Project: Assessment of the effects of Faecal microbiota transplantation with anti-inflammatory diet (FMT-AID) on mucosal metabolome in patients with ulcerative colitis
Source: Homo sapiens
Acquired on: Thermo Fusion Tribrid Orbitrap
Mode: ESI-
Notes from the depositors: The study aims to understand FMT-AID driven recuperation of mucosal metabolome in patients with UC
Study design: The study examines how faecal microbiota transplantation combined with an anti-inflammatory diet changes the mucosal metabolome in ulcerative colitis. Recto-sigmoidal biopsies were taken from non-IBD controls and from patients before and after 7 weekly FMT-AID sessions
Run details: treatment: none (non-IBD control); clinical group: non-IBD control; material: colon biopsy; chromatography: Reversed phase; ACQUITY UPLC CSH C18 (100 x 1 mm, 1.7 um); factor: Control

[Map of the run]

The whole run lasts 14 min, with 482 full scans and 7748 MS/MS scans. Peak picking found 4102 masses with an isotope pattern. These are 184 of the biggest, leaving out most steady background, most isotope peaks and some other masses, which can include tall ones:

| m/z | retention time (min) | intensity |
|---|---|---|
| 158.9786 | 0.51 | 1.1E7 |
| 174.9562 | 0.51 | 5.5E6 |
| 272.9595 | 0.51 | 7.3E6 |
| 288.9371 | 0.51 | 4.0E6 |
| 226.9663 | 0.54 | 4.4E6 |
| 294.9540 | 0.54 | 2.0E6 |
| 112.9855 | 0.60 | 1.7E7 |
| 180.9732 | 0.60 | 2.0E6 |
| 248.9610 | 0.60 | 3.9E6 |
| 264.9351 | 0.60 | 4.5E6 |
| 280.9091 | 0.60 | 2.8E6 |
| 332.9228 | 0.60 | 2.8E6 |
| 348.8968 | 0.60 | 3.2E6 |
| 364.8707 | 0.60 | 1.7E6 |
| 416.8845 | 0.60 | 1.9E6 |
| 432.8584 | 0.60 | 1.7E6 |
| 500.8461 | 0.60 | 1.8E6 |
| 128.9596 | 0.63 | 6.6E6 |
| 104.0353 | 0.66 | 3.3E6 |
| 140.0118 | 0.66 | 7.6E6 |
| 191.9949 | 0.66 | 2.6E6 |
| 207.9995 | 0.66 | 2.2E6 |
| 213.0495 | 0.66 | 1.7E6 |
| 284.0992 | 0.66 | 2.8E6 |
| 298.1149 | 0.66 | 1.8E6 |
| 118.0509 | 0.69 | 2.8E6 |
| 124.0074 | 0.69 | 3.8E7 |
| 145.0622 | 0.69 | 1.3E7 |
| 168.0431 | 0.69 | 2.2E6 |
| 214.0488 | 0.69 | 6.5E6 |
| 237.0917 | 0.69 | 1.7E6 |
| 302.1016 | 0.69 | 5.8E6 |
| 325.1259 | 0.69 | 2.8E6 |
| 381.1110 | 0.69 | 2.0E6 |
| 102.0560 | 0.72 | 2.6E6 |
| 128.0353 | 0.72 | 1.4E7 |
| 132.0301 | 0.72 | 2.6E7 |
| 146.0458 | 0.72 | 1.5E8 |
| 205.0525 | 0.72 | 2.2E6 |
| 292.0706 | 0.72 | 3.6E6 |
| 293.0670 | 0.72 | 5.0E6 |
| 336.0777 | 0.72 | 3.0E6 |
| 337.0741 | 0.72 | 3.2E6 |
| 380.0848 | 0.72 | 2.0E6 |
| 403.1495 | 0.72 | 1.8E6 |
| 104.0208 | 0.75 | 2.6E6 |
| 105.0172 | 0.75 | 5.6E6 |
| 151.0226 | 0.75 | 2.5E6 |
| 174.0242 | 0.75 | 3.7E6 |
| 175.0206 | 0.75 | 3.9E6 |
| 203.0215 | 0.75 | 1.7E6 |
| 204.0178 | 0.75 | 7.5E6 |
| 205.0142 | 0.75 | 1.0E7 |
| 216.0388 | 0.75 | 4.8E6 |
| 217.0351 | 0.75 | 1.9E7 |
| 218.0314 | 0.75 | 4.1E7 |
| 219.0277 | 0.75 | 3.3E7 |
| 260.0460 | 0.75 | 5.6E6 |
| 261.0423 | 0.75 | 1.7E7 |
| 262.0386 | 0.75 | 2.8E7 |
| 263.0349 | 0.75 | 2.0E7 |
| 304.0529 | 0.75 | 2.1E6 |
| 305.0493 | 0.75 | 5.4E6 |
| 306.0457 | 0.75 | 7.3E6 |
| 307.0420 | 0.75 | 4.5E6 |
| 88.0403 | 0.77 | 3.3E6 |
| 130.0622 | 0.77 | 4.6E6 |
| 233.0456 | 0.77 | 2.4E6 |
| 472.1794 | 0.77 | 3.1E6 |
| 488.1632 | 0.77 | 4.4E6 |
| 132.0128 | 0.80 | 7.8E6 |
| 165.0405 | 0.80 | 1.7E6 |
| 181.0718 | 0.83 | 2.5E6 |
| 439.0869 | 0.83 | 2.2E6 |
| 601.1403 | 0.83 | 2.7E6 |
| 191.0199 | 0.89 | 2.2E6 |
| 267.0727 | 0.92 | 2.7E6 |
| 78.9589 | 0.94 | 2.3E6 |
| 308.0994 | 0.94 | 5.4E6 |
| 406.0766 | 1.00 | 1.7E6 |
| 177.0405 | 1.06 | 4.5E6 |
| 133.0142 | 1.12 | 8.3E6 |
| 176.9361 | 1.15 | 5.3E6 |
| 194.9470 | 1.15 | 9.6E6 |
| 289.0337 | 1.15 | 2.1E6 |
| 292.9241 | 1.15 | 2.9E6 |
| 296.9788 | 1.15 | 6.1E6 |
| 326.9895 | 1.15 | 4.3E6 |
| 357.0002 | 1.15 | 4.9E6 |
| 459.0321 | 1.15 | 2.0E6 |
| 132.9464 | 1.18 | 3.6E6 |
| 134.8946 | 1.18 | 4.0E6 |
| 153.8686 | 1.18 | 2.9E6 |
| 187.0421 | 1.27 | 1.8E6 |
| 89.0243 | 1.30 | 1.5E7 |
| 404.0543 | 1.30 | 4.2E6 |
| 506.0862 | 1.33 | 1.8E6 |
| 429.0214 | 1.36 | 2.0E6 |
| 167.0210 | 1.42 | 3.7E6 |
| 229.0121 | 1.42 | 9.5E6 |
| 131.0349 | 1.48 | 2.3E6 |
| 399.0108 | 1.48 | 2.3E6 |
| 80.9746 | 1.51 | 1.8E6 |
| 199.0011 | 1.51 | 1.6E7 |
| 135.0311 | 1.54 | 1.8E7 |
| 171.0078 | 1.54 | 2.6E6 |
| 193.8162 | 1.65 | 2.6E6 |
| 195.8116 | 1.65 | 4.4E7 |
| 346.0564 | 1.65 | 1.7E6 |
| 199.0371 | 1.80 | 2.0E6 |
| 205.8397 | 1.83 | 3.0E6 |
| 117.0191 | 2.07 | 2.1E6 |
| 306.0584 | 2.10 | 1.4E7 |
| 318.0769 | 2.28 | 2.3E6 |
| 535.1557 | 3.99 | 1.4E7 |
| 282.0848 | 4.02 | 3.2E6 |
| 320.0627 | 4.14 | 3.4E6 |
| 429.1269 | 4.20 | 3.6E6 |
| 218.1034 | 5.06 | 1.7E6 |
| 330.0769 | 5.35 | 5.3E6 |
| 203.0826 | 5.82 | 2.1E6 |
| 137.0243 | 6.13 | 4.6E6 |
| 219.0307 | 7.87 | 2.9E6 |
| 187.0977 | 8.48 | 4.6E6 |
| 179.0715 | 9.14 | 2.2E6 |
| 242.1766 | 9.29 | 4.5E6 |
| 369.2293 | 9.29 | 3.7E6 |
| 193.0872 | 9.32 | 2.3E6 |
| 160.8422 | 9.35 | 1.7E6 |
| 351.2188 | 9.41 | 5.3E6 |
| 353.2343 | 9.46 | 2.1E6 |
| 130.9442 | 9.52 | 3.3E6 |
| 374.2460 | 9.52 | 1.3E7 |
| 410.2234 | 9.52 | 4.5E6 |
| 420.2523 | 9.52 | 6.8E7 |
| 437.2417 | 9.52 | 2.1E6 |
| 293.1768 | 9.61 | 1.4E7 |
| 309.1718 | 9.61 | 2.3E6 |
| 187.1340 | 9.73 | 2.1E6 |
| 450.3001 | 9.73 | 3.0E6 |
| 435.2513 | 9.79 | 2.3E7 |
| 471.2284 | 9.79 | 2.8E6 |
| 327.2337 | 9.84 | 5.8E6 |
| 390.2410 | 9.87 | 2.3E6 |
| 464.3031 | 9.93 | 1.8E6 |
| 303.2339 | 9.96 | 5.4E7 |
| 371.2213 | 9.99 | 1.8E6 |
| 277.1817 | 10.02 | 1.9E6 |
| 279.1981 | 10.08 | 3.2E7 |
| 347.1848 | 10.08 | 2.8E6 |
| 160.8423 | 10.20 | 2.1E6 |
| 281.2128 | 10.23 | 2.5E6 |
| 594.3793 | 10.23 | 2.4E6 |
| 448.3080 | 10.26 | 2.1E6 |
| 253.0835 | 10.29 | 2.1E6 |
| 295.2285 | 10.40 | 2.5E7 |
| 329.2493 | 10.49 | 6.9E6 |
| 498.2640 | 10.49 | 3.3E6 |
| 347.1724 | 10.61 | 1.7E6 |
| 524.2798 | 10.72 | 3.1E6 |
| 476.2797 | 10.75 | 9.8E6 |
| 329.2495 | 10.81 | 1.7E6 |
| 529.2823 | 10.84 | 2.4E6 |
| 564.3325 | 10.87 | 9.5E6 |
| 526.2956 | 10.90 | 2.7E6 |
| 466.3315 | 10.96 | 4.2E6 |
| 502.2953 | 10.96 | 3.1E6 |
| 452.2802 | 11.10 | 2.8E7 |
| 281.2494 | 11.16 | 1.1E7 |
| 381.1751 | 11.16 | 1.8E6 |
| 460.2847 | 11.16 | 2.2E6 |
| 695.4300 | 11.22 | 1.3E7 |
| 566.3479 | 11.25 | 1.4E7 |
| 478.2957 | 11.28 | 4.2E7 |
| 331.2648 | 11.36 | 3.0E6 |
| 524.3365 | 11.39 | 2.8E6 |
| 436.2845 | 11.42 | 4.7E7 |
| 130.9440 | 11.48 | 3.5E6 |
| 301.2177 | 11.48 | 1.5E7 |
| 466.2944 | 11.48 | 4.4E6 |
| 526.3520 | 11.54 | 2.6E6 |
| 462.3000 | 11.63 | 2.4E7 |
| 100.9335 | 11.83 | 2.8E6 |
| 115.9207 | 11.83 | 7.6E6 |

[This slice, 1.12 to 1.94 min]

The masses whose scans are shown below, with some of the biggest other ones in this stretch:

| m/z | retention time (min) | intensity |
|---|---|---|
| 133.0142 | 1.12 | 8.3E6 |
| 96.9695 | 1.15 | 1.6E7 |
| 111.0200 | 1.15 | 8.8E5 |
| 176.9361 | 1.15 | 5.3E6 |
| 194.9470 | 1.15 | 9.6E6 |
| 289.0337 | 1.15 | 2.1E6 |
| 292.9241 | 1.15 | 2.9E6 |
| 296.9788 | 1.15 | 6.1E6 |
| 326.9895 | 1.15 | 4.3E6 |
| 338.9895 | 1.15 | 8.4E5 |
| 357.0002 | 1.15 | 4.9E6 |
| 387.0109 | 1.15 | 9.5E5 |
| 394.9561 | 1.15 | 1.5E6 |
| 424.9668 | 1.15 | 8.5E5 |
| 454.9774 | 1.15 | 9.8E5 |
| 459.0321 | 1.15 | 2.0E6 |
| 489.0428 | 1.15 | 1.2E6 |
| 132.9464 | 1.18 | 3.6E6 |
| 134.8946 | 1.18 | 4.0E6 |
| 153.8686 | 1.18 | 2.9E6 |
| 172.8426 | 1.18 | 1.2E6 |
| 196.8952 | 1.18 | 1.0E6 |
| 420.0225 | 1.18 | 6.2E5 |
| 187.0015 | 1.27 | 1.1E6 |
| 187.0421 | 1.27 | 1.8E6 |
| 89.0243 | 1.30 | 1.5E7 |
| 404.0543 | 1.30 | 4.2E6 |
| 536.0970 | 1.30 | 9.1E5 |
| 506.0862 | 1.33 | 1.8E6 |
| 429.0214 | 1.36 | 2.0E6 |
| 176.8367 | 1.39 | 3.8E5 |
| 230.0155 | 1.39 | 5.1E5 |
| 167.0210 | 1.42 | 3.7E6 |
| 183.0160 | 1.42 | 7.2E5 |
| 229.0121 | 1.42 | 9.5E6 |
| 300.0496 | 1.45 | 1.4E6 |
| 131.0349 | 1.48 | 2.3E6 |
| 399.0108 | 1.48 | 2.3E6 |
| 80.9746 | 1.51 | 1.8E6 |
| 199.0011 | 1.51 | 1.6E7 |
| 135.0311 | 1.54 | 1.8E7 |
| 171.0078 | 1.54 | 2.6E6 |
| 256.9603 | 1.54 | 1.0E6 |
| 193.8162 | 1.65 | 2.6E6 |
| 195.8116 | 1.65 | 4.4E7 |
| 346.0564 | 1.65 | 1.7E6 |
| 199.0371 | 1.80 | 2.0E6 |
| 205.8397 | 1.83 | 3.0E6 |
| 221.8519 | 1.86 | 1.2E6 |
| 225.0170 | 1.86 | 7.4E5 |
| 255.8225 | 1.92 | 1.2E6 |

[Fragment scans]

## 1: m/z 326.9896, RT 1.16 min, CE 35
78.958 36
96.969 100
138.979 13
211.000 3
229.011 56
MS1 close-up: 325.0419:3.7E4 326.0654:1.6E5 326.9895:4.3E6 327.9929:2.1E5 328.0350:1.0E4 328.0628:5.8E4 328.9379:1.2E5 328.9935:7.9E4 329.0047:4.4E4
Ion formula C5H13O12P2-; adduct and structure open.
Peaks: 78.958 O3P-; 96.969 H2O4P-; 138.979 C2H4O5P- (C3H9O7P lost); 229.011 C5H10O8P- (H3PO4 lost)

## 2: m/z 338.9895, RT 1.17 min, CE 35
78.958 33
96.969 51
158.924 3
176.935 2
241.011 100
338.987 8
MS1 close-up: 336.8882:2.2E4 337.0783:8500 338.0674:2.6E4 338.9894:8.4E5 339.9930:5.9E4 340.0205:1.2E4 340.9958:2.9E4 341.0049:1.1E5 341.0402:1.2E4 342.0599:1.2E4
Ion formula C6H13O12P2-; adduct and structure open. Class: Organooxygen compounds.
Peaks: 78.958 O3P-; 96.969 H2O4P-; 241.011 C6H10O8P- (H3PO4 lost); 338.987 precursor

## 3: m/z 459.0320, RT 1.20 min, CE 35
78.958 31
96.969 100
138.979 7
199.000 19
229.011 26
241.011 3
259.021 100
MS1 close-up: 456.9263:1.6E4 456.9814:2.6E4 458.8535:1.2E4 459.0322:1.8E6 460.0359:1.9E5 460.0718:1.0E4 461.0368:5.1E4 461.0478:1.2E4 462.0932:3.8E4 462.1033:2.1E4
Ion formula C10H21O16P2-; adduct and structure open.
Peaks: 78.958 O3P-; 96.969 H2O4P-; 138.979 C2H4O5P-; 199.000 C4H8O7P-; 229.011 C5H10O8P-; 259.021 C6H12O9P-

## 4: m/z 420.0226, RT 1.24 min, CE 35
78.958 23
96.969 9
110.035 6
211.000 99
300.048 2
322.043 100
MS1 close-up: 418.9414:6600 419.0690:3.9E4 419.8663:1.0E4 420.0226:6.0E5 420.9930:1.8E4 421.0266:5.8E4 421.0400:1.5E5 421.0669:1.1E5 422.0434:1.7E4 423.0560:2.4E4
Level 4: C9H17N3O12P2 | [M-H]-.
Peaks: 78.958 O3P-; 96.969 H2O4P-; 110.035 C4H4N3O-; 211.000 C5H8O7P-; 322.043 C9H13N3O8P- (H3PO4 lost)

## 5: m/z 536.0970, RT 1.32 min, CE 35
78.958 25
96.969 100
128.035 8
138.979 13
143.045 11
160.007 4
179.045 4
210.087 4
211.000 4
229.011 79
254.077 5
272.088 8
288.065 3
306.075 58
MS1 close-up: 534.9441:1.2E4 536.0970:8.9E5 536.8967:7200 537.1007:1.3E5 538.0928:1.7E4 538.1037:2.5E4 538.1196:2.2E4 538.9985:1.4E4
Formula: undetermined. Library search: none.

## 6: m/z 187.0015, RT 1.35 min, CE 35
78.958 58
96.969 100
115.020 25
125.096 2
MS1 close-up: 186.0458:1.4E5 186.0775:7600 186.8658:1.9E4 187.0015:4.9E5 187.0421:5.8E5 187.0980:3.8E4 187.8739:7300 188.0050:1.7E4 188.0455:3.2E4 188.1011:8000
Likely formula C3H9O7P ([M-H]-, ion C3H8O7P-). Class: Organic phosphoric acids and derivatives.
Chance of each structure for C3H9O7P [M-H]-: [(2R)-2,3,3-trihydroxypropyl] dihydrogen phosphate, O=P(O)(O)OCC(O)C(O)O (0.32); 1,2,3-trihydroxypropyl dihydrogen phosphate, O=P(O)(O)OC(O)C(O)CO (0.11); 2,2,3-trihydroxypropyl dihydrogen phosphate, O=P(O)(O)OCC(O)(O)CO (0.06); CC(O)C(O)(O)OP(=O)(O)O (in silico) (0.03); something else (0.48)
Peaks: 78.958 O3P- (C3H8O4 lost); 96.969 H2O4P- (C3H6O3 lost)

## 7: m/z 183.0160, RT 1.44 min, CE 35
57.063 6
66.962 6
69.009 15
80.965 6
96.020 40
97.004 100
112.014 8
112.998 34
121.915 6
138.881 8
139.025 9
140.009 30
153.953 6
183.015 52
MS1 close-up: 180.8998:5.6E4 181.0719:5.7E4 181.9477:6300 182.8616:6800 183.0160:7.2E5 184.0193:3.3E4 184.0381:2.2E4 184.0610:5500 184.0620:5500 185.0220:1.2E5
Likely formula C5H4N4O4 ([M-H]-, ion C5H3N4O4-).
Peaks: 69.009 C2HN2O- (C3H2N2O3 lost); 96.020 C3H2N3O- (C2HNO3 lost); 97.004 C3HN2O2- (C2H2N2O2 lost); 112.014 C3H2N3O2- (C2HNO2 lost); 112.998 C3HN2O3- (C2H2N2O lost); 139.025 C4H3N4O2- (CO2 lost); 140.009 C4H2N3O3- (HNCO lost); 183.015 precursor

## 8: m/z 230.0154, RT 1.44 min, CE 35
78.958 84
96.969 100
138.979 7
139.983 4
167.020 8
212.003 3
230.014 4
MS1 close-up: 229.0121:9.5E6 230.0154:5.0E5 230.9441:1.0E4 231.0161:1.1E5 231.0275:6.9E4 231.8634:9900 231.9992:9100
[M-H]- of C5H11O8P; best candidate, uncertain: Ribose-5-phosphate, O=CC(O)C(O)C(O)COP(=O)(O)O. What was isolated is the M+1 isotope of that ion.

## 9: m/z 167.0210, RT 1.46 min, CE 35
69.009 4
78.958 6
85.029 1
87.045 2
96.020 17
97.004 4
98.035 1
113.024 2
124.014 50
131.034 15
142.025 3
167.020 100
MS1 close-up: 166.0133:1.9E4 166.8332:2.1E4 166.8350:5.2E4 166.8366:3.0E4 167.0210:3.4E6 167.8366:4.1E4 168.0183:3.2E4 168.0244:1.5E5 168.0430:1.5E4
Putatively Uric acid (C5H4N4O3, [M-H]-): n1c(O)nc2[nH]c(O)nc2c1O. Compound class: Organoheterocyclic compounds / Imidazopyrimidines.
Peaks: 69.009 C2HN2O- (C3H2N2O2 lost); 96.020 C3H2N3O- (C2HNO2 lost); 97.004 C3HN2O2- (C2H2N2O lost); 124.014 C4H2N3O2- (HNCO lost); 167.020 precursor

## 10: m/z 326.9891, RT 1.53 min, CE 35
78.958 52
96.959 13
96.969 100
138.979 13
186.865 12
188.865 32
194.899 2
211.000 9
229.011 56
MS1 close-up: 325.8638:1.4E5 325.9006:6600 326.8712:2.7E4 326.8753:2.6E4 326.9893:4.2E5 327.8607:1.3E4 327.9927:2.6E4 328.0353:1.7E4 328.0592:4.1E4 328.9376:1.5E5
Ion formula C5H13O12P2-; adduct and structure open.
Peaks: 78.958 O3P-; 96.969 H2O4P-; 138.979 C2H4O5P- (C3H9O7P lost); 229.011 C5H10O8P- (H3PO4 lost)

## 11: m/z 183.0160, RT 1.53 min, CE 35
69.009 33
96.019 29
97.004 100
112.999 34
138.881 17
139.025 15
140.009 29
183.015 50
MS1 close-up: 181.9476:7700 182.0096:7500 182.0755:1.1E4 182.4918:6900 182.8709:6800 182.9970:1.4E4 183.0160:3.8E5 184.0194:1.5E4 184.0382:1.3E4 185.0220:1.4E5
Likely formula C5H4N4O4 ([M-H]-, ion C5H3N4O4-).
Chance of each structure for C5H4N4O4 [M-H]-: 5-Hydroxyisourate, O=C1N=C(O)C2(O)NC(O)=NC2=N1 (0.27); 1,3,6,8-Tetraazaspiro[4.4]nonane-2,4,7,9-tetrone, O=C1NC(=O)C2(N1)NC(=O)NC2=O (0.15); O=C1NC(=O)C23NC(=O)NC2(N1)O3 (0.07); 1-hydroxy-7,9-dihydro-3H-purine-2,6,8-trione, O=c1[nH]c2[nH]c(=O)n(O)c(=O)c2[nH]1 (0.07); 4-hydroxy-3,9-dihydropurine-2,6,8-trione, O=C1N=C2C(=O)NC(=O)NC2(O)N1 (0.05); something else (0.39)
Peaks: 69.009 C2HN2O- (C3H2N2O3 lost); 96.019 C3H2N3O- (C2HNO3 lost); 97.004 C3HN2O2- (C2H2N2O2 lost); 112.999 C3HN2O3- (C2H2N2O lost); 139.025 C4H3N4O2- (CO2 lost); 140.009 C4H2N3O3- (HNCO lost); 183.015 precursor

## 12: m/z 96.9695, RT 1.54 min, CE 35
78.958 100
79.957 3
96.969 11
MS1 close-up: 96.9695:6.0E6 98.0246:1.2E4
Ion formula H2O4P-; adduct and structure open. Possibly formed in the source.
Peaks: 78.958 O3P- (H2O lost); 96.969 precursor

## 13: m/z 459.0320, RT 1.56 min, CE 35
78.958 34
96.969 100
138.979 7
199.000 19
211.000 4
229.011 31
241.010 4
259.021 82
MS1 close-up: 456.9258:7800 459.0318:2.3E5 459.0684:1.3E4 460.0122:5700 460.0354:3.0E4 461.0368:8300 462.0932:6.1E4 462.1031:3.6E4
Ion formula C10H21O16P2-; adduct and structure open.
Peaks: 78.958 O3P-; 96.969 H2O4P-; 138.979 C2H4O5P-; 199.000 C4H8O7P-; 211.000 C5H8O7P-; 229.011 C5H10O8P-; 259.021 C6H12O9P-

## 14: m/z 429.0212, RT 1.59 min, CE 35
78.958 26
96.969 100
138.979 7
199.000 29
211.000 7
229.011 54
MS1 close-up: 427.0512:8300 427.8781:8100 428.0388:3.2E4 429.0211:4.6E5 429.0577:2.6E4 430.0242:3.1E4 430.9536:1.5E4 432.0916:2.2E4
C9H19O15P2- fits the precursor's mass; [M-H]- of C9H20O15P2. Structure not assigned.
Peaks: 78.958 O3P-; 96.969 H2O4P-; 138.979 C2H4O5P-; 199.000 C4H8O7P-; 211.000 C5H8O7P-; 229.011 C5H10O8P-

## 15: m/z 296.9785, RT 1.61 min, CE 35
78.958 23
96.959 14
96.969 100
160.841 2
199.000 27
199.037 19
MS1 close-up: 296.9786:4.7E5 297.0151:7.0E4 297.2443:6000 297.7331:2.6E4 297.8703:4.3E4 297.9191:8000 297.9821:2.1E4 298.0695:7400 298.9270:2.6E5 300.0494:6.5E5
Ion formula C4H11O11P2-; adduct and structure open.
Peaks: 78.958 O3P-; 96.969 H2O4P-; 199.000 C4H8O7P- (H3PO4 lost)

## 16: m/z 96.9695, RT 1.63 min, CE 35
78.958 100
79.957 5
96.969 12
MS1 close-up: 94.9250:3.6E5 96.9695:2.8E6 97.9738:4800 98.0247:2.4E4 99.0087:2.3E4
Ion formula H2O4P-; adduct and structure open. Possibly formed in the source.
Peaks: 78.958 O3P- (H2O lost); 96.969 precursor

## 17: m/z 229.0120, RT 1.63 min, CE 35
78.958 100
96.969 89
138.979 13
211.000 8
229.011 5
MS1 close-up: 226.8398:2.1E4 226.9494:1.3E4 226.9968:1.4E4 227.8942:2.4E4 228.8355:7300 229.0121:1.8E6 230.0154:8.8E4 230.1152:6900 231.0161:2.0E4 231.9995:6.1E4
Ion formula C5H10O8P-; adduct and structure open.
Peaks: 78.958 O3P- (C5H10O5 lost); 96.969 H2O4P- (C5H8O4 lost); 138.979 C2H4O5P- (C3H6O3 lost); 211.000 C5H8O7P- (H2O lost); 229.011 precursor

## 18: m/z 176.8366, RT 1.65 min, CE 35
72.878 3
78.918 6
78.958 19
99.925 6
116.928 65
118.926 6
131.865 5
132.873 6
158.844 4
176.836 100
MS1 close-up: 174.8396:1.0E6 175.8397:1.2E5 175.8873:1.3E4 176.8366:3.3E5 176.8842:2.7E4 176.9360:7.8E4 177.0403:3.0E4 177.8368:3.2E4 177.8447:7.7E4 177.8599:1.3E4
Reads as inorganic or metal-containing ion.

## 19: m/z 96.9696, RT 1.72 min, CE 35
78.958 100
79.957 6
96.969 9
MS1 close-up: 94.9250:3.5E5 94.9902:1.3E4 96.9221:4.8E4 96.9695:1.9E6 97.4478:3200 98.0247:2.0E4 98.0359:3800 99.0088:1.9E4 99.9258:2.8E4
Ion formula H2O4P-; adduct and structure open. Possibly formed in the source.
Peaks: 78.958 O3P- (H2O lost); 96.969 precursor

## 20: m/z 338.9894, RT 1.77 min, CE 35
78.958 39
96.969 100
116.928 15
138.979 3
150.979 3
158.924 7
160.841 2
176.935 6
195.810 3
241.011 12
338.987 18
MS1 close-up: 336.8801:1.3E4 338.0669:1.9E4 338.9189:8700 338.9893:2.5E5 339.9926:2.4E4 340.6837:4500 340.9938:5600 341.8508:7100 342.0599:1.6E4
Likely formula C6H14O12P2 ([M-H]-, ion C6H13O12P2-). Class: Organooxygen compounds.
Peaks: 78.958 O3P-; 96.969 H2O4P-; 241.011 C6H10O8P- (H3PO4 lost); 338.987 precursor

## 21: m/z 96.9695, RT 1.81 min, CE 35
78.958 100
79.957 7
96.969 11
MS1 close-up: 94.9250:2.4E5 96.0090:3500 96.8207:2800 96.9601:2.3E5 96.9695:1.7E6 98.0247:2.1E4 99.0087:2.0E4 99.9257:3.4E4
Ion formula H2O4P-; adduct and structure open. Possibly formed in the source.
Peaks: 78.958 O3P- (H2O lost); 96.969 precursor

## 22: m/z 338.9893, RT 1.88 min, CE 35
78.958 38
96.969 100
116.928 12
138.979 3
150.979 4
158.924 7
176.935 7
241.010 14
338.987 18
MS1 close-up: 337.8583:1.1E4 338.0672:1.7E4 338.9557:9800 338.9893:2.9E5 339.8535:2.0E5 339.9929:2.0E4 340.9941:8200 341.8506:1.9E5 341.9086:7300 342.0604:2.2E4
Likely formula C6H14O12P2 ([M-H]-, ion C6H13O12P2-). Class: Organooxygen compounds.
Peaks: 78.958 O3P-; 96.969 H2O4P-; 241.010 C6H10O8P- (H3PO4 lost); 338.987 precursor

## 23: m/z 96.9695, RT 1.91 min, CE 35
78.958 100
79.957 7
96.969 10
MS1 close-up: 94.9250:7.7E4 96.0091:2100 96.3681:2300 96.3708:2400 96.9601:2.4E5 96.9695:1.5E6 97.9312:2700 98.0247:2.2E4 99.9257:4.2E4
Ion formula H2O4P-; adduct and structure open. Possibly formed in the source.
Peaks: 78.958 O3P- (H2O lost); 96.969 precursor

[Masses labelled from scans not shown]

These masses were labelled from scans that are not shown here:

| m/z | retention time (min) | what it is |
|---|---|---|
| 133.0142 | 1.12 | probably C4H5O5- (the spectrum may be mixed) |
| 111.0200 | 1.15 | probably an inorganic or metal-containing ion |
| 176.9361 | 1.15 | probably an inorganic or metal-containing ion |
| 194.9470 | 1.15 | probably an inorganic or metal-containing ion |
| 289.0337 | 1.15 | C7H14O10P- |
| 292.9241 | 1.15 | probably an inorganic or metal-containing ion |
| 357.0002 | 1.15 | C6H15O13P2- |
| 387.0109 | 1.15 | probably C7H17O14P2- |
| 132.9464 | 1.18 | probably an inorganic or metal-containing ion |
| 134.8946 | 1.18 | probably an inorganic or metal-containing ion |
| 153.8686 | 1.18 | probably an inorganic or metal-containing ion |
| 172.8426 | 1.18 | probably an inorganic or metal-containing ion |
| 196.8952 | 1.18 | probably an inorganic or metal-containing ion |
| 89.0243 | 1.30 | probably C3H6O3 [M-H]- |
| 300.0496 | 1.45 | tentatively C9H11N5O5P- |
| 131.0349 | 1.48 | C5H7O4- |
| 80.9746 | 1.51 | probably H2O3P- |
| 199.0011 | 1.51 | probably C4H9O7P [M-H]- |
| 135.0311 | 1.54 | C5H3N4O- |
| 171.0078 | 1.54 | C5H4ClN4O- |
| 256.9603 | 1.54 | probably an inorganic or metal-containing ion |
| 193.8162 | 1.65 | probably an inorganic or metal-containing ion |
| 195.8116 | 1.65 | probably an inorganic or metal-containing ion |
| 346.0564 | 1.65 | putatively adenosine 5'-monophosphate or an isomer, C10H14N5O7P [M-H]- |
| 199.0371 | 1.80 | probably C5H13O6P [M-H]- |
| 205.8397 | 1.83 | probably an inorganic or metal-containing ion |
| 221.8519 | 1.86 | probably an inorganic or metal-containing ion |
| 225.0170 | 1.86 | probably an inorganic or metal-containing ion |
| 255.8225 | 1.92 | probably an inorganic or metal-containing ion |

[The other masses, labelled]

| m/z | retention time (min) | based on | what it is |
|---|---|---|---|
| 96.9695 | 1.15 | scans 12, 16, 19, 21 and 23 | probably H2O4P- |
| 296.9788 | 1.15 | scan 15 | C4H11O11P2- |
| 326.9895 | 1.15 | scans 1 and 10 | C5H13O12P2- |
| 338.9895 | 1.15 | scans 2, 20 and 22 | probably C6H14O12P2 [M-H]- |
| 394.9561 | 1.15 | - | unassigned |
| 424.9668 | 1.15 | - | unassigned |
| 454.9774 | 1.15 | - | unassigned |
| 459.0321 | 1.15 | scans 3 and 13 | C10H21O16P2- |
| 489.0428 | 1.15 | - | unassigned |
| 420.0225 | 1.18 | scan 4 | probably C9H17N3O12P2 [M-H]- |
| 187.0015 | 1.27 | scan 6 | probably C3H9O7P [M-H]- |
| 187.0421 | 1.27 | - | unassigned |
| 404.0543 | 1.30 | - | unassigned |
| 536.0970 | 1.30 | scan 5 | unassigned |
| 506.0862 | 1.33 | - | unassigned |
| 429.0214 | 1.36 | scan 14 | probably C9H20O15P2 [M-H]- |
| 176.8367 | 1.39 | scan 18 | probably an inorganic or metal-containing ion |
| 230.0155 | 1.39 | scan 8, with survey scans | probably an isotope peak of 229.0121 |
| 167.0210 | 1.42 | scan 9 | putatively Uric acid, C5H4N4O3 [M-H]- |
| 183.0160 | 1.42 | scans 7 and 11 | probably C5H4N4O4 [M-H]- |
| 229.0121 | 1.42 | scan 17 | C5H10O8P- |
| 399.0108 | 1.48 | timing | probably [2M-H]- of the molecule that gives 199.0011 (C4H9O7P) |

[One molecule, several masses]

- At 1.51 min, 2 masses probably come from one molecule, C4H9O7P: 199.0011 [M-H]- and 399.0108 [2M-H]-.